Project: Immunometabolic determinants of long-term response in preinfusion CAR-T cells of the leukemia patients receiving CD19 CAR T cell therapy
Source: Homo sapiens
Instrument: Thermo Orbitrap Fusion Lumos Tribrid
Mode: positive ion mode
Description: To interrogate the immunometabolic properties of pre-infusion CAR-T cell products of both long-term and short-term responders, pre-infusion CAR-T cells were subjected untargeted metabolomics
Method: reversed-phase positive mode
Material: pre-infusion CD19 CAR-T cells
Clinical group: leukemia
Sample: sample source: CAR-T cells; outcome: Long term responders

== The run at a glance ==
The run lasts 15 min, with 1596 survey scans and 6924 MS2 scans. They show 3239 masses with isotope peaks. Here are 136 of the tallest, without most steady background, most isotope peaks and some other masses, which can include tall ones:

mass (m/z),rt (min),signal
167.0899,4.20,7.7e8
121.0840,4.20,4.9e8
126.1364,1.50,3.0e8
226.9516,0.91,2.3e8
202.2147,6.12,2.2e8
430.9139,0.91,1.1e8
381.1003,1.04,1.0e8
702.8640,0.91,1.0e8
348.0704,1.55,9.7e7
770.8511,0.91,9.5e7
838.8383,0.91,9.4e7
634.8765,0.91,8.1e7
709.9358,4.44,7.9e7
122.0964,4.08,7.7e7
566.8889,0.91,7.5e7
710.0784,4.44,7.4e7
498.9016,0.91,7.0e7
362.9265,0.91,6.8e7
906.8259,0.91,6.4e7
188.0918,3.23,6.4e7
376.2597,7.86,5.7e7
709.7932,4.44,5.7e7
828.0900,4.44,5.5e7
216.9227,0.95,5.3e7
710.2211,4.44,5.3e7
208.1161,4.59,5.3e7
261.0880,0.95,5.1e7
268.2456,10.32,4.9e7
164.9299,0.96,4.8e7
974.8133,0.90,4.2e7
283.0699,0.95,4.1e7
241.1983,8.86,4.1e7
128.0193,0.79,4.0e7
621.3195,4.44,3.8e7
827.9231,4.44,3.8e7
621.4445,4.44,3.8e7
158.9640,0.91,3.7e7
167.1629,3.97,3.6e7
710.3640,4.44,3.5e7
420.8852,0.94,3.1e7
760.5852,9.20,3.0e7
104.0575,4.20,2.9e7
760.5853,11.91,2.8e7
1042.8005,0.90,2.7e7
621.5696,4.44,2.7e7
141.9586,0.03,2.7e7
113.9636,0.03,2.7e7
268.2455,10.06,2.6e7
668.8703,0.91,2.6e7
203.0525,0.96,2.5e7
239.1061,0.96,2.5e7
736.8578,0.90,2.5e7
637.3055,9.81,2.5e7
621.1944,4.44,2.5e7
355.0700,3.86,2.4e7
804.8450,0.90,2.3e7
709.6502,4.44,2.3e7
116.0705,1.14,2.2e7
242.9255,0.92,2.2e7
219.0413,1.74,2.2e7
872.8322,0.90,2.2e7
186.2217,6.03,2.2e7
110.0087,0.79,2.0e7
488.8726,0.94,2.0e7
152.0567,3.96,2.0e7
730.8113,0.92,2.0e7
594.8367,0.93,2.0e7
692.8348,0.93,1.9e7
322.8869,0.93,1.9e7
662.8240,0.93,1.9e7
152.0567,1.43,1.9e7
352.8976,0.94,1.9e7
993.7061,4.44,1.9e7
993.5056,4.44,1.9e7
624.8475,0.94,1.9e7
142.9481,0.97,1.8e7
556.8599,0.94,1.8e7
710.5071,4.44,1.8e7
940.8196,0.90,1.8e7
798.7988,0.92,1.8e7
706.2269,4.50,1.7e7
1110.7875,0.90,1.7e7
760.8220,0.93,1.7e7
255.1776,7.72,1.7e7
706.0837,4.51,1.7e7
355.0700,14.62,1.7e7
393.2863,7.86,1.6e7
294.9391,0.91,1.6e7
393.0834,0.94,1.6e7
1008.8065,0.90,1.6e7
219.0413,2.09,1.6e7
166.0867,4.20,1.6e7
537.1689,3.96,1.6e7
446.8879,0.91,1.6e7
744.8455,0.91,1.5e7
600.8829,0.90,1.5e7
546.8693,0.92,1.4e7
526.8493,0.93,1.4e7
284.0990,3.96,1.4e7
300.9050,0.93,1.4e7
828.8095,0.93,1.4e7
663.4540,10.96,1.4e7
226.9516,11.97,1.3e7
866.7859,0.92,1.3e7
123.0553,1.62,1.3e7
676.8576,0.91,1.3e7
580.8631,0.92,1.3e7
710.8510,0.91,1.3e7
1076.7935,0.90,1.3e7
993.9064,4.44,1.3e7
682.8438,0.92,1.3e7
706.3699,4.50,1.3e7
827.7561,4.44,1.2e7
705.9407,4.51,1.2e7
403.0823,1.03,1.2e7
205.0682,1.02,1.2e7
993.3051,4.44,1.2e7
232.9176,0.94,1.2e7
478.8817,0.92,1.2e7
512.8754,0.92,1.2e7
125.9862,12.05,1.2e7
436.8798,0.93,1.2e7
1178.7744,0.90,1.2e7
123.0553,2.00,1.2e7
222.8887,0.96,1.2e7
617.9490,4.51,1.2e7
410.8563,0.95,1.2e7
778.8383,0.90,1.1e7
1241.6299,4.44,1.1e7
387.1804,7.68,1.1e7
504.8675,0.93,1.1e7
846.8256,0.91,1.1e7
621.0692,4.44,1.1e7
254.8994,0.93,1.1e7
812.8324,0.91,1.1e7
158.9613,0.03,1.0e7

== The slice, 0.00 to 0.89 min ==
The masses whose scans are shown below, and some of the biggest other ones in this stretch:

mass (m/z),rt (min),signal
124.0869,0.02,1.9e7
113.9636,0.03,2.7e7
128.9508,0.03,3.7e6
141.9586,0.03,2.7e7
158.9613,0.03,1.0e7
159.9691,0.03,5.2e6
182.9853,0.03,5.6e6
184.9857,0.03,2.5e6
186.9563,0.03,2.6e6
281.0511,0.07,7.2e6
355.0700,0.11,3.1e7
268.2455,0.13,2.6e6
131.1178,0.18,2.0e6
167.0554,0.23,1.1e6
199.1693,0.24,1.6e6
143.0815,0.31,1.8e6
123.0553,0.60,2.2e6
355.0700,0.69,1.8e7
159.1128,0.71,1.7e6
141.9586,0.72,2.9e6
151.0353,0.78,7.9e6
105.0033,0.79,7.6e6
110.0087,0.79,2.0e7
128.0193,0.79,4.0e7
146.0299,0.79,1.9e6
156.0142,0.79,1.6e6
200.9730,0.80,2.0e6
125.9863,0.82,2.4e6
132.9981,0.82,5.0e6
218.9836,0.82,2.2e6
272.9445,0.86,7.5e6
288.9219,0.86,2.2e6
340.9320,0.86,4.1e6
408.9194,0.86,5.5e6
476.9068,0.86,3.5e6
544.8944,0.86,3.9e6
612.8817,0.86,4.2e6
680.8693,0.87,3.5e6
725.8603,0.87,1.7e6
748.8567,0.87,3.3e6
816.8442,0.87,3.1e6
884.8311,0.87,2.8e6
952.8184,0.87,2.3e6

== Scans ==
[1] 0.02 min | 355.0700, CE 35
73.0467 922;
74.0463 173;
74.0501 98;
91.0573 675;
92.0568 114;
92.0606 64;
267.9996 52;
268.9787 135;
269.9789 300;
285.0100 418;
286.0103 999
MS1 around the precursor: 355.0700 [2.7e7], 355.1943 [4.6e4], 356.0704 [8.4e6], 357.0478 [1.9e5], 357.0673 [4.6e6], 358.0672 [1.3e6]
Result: Likely siloxane background ion. This scan alone may not settle the call.

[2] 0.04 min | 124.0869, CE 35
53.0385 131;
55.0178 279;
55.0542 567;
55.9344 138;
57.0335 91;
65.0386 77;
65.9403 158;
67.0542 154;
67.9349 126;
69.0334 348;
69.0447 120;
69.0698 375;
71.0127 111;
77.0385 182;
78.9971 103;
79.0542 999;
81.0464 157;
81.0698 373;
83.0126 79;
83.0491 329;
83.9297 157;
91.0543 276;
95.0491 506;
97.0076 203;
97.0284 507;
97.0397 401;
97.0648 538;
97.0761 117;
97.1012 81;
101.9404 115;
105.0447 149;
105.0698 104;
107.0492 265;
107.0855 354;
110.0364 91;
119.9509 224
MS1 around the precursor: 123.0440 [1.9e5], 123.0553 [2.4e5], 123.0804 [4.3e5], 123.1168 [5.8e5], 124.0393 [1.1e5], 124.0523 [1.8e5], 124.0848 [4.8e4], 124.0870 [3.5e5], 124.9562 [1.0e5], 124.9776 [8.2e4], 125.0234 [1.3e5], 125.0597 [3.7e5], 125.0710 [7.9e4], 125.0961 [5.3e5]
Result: Ion formula probably C6H10N3+. The spectrum may be mixed.

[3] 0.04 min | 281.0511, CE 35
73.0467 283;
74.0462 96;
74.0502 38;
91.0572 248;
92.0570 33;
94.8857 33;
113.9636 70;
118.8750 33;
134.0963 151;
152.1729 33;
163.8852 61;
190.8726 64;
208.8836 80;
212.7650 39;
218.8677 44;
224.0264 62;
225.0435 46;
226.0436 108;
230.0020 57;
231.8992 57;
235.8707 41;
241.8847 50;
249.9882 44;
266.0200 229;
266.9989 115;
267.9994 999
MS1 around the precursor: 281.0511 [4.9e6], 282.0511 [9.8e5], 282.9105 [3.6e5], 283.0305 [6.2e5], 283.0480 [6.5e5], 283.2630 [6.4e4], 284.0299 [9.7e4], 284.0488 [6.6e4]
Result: Likely siloxane background ion. This scan alone may not settle the call.

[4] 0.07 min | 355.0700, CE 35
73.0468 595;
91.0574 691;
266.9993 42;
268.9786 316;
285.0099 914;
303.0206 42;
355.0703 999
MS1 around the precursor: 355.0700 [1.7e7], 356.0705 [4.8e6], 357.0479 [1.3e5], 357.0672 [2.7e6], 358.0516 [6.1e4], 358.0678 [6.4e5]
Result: Likely siloxane background ion.

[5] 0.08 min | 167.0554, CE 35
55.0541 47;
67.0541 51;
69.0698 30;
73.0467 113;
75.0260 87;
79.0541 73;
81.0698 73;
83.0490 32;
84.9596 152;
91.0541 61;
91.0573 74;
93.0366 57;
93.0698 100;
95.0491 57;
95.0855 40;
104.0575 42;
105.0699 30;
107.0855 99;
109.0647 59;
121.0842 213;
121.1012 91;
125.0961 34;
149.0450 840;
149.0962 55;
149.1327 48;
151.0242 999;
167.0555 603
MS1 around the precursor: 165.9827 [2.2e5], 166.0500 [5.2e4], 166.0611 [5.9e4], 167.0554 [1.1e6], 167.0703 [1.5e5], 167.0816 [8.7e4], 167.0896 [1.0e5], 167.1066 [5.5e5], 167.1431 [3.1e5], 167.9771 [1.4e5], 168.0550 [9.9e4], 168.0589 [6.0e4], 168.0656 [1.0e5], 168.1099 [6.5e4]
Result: Ion formula probably C5H11O6+. The call may need more than this one scan. The spectrum may be mixed.
Structure candidates for C5H10O6 [M+H]+, most likely first:
  Xylonic acid, O=C(O)C(O)C(O)C(O)CO (31%)
  Xylan,Birch, OC1OC(O)C(O)C(O)C1O (3%)
  none of these (66%)
Peaks:
  55.0541 C4H7+ (CH4O6 lost)
  149.0450 C5H9O5+ (H2O lost)
  151.0242 C4H7O6+ (CH4 lost)
  167.0555 C5H11O6+ precursor

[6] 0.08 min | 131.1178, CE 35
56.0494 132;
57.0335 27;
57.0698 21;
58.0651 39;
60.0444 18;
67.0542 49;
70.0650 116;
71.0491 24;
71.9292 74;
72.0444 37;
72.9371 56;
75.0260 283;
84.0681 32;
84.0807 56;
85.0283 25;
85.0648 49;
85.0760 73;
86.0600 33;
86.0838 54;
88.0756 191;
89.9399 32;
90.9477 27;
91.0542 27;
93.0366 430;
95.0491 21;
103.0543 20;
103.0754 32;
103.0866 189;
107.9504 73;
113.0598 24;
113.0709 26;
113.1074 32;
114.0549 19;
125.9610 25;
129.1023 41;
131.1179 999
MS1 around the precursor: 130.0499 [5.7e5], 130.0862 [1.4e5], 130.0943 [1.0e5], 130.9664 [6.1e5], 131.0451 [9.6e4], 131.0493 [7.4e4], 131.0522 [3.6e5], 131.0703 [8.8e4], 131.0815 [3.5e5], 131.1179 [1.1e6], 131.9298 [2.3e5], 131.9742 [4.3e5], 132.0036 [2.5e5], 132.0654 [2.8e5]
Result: Ion formula C6H15N2O+; adduct and structure open. May be an in-source fragment. The spectrum may be mixed.

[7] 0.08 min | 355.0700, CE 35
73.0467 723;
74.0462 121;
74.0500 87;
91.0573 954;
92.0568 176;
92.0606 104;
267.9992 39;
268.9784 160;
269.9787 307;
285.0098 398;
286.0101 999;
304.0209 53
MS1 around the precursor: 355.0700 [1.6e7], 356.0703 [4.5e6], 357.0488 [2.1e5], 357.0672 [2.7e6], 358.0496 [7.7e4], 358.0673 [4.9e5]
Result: Likely siloxane background ion. This scan alone may not settle the call.

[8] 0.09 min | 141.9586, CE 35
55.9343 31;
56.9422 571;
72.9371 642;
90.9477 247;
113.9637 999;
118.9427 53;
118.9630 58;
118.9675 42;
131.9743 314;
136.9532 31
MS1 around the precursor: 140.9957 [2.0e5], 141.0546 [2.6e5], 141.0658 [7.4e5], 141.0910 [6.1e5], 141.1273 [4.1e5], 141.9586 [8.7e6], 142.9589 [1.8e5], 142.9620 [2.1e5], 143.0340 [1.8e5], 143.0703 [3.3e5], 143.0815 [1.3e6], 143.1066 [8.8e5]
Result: Likely inorganic or metal-containing ion.

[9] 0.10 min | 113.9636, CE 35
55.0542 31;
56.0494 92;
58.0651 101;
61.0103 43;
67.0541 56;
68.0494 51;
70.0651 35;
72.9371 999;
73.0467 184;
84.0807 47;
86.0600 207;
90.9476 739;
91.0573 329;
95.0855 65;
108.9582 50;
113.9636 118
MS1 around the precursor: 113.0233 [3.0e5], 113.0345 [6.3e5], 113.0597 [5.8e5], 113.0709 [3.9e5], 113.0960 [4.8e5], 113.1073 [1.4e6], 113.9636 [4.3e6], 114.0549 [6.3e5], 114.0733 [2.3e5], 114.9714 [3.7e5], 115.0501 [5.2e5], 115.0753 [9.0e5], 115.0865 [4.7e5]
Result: Probably not a sample metabolite as such: iron adduct ion, FeC2H4NO+. This scan alone may not settle the call.

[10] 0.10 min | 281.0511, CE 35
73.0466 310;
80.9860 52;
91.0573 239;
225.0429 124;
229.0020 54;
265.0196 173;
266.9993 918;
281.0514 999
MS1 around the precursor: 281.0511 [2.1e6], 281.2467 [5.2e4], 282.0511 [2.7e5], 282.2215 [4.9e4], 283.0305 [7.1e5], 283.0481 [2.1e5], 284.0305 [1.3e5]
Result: Likely siloxane background ion.

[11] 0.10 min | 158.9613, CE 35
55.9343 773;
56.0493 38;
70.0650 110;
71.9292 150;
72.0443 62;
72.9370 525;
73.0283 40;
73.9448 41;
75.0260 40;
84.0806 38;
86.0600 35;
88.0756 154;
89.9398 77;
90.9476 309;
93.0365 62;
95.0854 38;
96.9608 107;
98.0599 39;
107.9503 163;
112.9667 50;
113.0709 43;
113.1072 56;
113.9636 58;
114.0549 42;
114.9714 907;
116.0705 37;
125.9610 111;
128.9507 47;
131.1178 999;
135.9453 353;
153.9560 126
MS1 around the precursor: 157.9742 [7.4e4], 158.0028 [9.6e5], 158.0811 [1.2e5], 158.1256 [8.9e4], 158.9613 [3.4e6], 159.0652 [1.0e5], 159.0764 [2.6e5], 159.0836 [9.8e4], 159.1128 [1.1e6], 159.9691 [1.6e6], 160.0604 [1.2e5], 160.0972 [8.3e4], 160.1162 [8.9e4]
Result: Likely salt cluster ion.

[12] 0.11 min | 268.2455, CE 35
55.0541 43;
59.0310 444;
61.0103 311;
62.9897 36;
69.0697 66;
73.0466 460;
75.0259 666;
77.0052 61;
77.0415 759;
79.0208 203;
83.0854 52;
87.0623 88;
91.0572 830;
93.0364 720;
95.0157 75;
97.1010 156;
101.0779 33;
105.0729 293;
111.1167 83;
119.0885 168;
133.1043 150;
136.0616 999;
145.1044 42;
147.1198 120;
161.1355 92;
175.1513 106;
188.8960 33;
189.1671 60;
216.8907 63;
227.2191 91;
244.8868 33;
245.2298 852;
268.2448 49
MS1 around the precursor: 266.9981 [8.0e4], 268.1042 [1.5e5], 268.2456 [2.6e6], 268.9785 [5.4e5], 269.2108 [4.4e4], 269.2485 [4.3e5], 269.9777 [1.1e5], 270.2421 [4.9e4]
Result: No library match. No formula scored well.

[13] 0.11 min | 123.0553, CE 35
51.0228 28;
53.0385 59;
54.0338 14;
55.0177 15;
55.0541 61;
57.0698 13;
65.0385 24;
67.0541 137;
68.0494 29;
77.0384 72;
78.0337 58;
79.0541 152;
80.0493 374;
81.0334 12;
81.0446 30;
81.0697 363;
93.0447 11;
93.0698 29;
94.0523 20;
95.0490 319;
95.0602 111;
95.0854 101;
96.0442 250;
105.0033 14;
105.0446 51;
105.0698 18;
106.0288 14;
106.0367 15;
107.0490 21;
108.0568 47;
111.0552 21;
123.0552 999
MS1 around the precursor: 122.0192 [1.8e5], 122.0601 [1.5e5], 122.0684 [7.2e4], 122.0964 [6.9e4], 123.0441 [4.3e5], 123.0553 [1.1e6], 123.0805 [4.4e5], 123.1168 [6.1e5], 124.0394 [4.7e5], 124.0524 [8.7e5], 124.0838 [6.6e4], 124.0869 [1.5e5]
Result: Likely Nicotinamide, NC(=O)c1cccnc1 or a close isomer (C6H6N2O, [M+H]+). The spectrum may be mixed.
Structure candidates for C6H6N2O [M+H]+, most likely first:
  Nicotinamide, NC(=O)c1cccnc1 (41%)
  none of these (59%)
Peaks:
  51.0228 C4H3+ (C2H4N2O lost)
  53.0385 C4H5+ (C2H2N2O lost)
  55.0177 C3H3O+ (C3H4N2 lost)
  55.0541 C4H7+ (C2N2O lost)
  65.0385 C5H5+ (CH2N2O lost)
  67.0541 C5H7+ (CN2O lost)
  68.0494 C4H6N+ (C2HNO lost)
  78.0337 C5H4N+ (CH3NO lost)
  80.0493 C5H6N+ (HNCO lost)
  81.0446 C4H5N2+ (C2H2O lost)
  95.0602 C5H7N2+ (CO lost)
  96.0442 C5H6NO+ (HCN lost)
  105.0446 C6H5N2+ (H2O lost)
  123.0552 C6H7N2O+ precursor

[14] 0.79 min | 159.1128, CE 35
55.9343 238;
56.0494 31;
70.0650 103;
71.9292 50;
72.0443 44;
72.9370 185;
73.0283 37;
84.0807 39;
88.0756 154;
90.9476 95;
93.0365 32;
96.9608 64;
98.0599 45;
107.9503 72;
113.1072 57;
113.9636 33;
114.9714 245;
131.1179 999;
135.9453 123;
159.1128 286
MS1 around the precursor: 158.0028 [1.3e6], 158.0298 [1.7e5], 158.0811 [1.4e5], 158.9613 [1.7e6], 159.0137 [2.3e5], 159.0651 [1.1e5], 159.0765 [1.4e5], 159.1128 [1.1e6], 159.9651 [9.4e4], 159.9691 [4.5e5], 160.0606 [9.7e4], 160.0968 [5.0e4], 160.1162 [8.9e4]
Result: [M+H]+ of C7H14N2O2; a weak lead is 4-(2-hydroxyethyl)piperazine-1-carbaldehyde, O=CN1CCN(CCO)CC1 or something close to it. The spectrum may be mixed.
Structure candidates for C7H14N2O2 [M+H]+, most likely first:
  4-(2-hydroxyethyl)piperazine-1-carbaldehyde, O=CN1CCN(CCO)CC1 (42%)
  2-(2-hydroxyethyl)piperazine-1-carbaldehyde, O=CN1CCNCC1CCO (3%)
  none of these (55%)
Peaks:
  70.0650 C4H8N+ (C3H7NO2 lost)
  72.0443 C3H6NO+ (C4H9NO lost)
  88.0756 C4H10NO+ (C3H5NO lost)
  98.0599 C5H8NO+ (C2H7NO lost)
  113.1072 C6H13N2+ (CH2O2 lost)
  131.1179 C6H15N2O+ (CO lost)
  159.1128 C7H15N2O2+ precursor

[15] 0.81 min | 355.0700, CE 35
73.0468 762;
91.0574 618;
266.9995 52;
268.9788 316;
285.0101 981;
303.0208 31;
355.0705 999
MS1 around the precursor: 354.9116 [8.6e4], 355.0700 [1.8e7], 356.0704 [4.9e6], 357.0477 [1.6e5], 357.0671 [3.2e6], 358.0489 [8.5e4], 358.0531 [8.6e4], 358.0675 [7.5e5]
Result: Likely siloxane background ion.

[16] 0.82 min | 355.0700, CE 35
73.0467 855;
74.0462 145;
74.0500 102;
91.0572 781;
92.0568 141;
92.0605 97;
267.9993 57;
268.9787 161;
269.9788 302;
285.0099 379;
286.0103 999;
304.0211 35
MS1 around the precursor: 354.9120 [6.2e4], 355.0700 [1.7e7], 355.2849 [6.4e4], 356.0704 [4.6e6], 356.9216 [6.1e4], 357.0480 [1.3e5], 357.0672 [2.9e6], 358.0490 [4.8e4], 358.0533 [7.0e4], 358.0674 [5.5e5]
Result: Likely siloxane background ion. This scan alone may not settle the call.

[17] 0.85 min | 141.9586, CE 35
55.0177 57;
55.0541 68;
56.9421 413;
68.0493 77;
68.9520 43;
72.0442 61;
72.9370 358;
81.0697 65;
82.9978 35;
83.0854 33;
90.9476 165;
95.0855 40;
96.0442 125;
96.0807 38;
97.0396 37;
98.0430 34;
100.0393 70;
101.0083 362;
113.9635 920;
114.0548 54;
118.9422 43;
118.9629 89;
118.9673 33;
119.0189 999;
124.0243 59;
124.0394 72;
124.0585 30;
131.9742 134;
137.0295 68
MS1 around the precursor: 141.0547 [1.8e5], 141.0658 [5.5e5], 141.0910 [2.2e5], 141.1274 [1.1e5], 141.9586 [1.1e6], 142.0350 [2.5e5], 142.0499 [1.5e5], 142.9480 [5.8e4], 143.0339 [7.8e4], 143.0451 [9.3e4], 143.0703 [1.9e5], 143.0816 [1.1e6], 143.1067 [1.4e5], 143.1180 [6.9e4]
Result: Probably not a sample metabolite as such: iron adduct ion, FeC3H4NO2+.

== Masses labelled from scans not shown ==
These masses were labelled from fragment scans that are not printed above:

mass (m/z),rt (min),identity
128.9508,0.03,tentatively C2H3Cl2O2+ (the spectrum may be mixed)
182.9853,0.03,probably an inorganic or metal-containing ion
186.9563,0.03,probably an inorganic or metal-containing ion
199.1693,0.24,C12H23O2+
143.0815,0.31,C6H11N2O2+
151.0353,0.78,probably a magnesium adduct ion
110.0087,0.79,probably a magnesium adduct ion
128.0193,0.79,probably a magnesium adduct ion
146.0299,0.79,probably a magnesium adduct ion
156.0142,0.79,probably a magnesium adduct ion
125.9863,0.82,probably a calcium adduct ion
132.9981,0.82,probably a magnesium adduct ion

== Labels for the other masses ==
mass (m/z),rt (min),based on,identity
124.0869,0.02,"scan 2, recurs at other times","tentatively C6H10N3+ (the spectrum may be mixed) (perhaps background, or a peak's tail)"
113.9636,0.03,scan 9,probably an iron adduct ion
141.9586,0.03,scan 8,probably an inorganic or metal-containing ion
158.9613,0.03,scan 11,probably a salt cluster ion
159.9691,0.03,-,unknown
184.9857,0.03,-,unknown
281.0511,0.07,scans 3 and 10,probably a siloxane background ion
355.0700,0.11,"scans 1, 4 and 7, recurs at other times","probably a siloxane background ion (perhaps background, or a peak's tail)"
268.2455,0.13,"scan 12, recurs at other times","unknown (perhaps background, or a peak's tail)"
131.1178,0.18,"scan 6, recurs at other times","probably C6H15N2O+ (the spectrum may be mixed) (perhaps background, or a peak's tail)"
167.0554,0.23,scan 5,tentatively C5H11O6+ (the spectrum may be mixed)
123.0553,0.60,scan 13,"likely Nicotinamide or an isomer, C6H6N2O [M+H]+ (the spectrum may be mixed)"
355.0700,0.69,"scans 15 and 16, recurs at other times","probably a siloxane background ion (perhaps background, or a peak's tail)"
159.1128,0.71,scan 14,"tentatively 4-(2-hydroxyethyl)piperazine-1-carbaldehyde or an isomer, C7H14N2O2 [M+H]+ (the spectrum may be mixed), usually a lab contaminant"
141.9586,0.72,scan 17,probably an iron adduct ion
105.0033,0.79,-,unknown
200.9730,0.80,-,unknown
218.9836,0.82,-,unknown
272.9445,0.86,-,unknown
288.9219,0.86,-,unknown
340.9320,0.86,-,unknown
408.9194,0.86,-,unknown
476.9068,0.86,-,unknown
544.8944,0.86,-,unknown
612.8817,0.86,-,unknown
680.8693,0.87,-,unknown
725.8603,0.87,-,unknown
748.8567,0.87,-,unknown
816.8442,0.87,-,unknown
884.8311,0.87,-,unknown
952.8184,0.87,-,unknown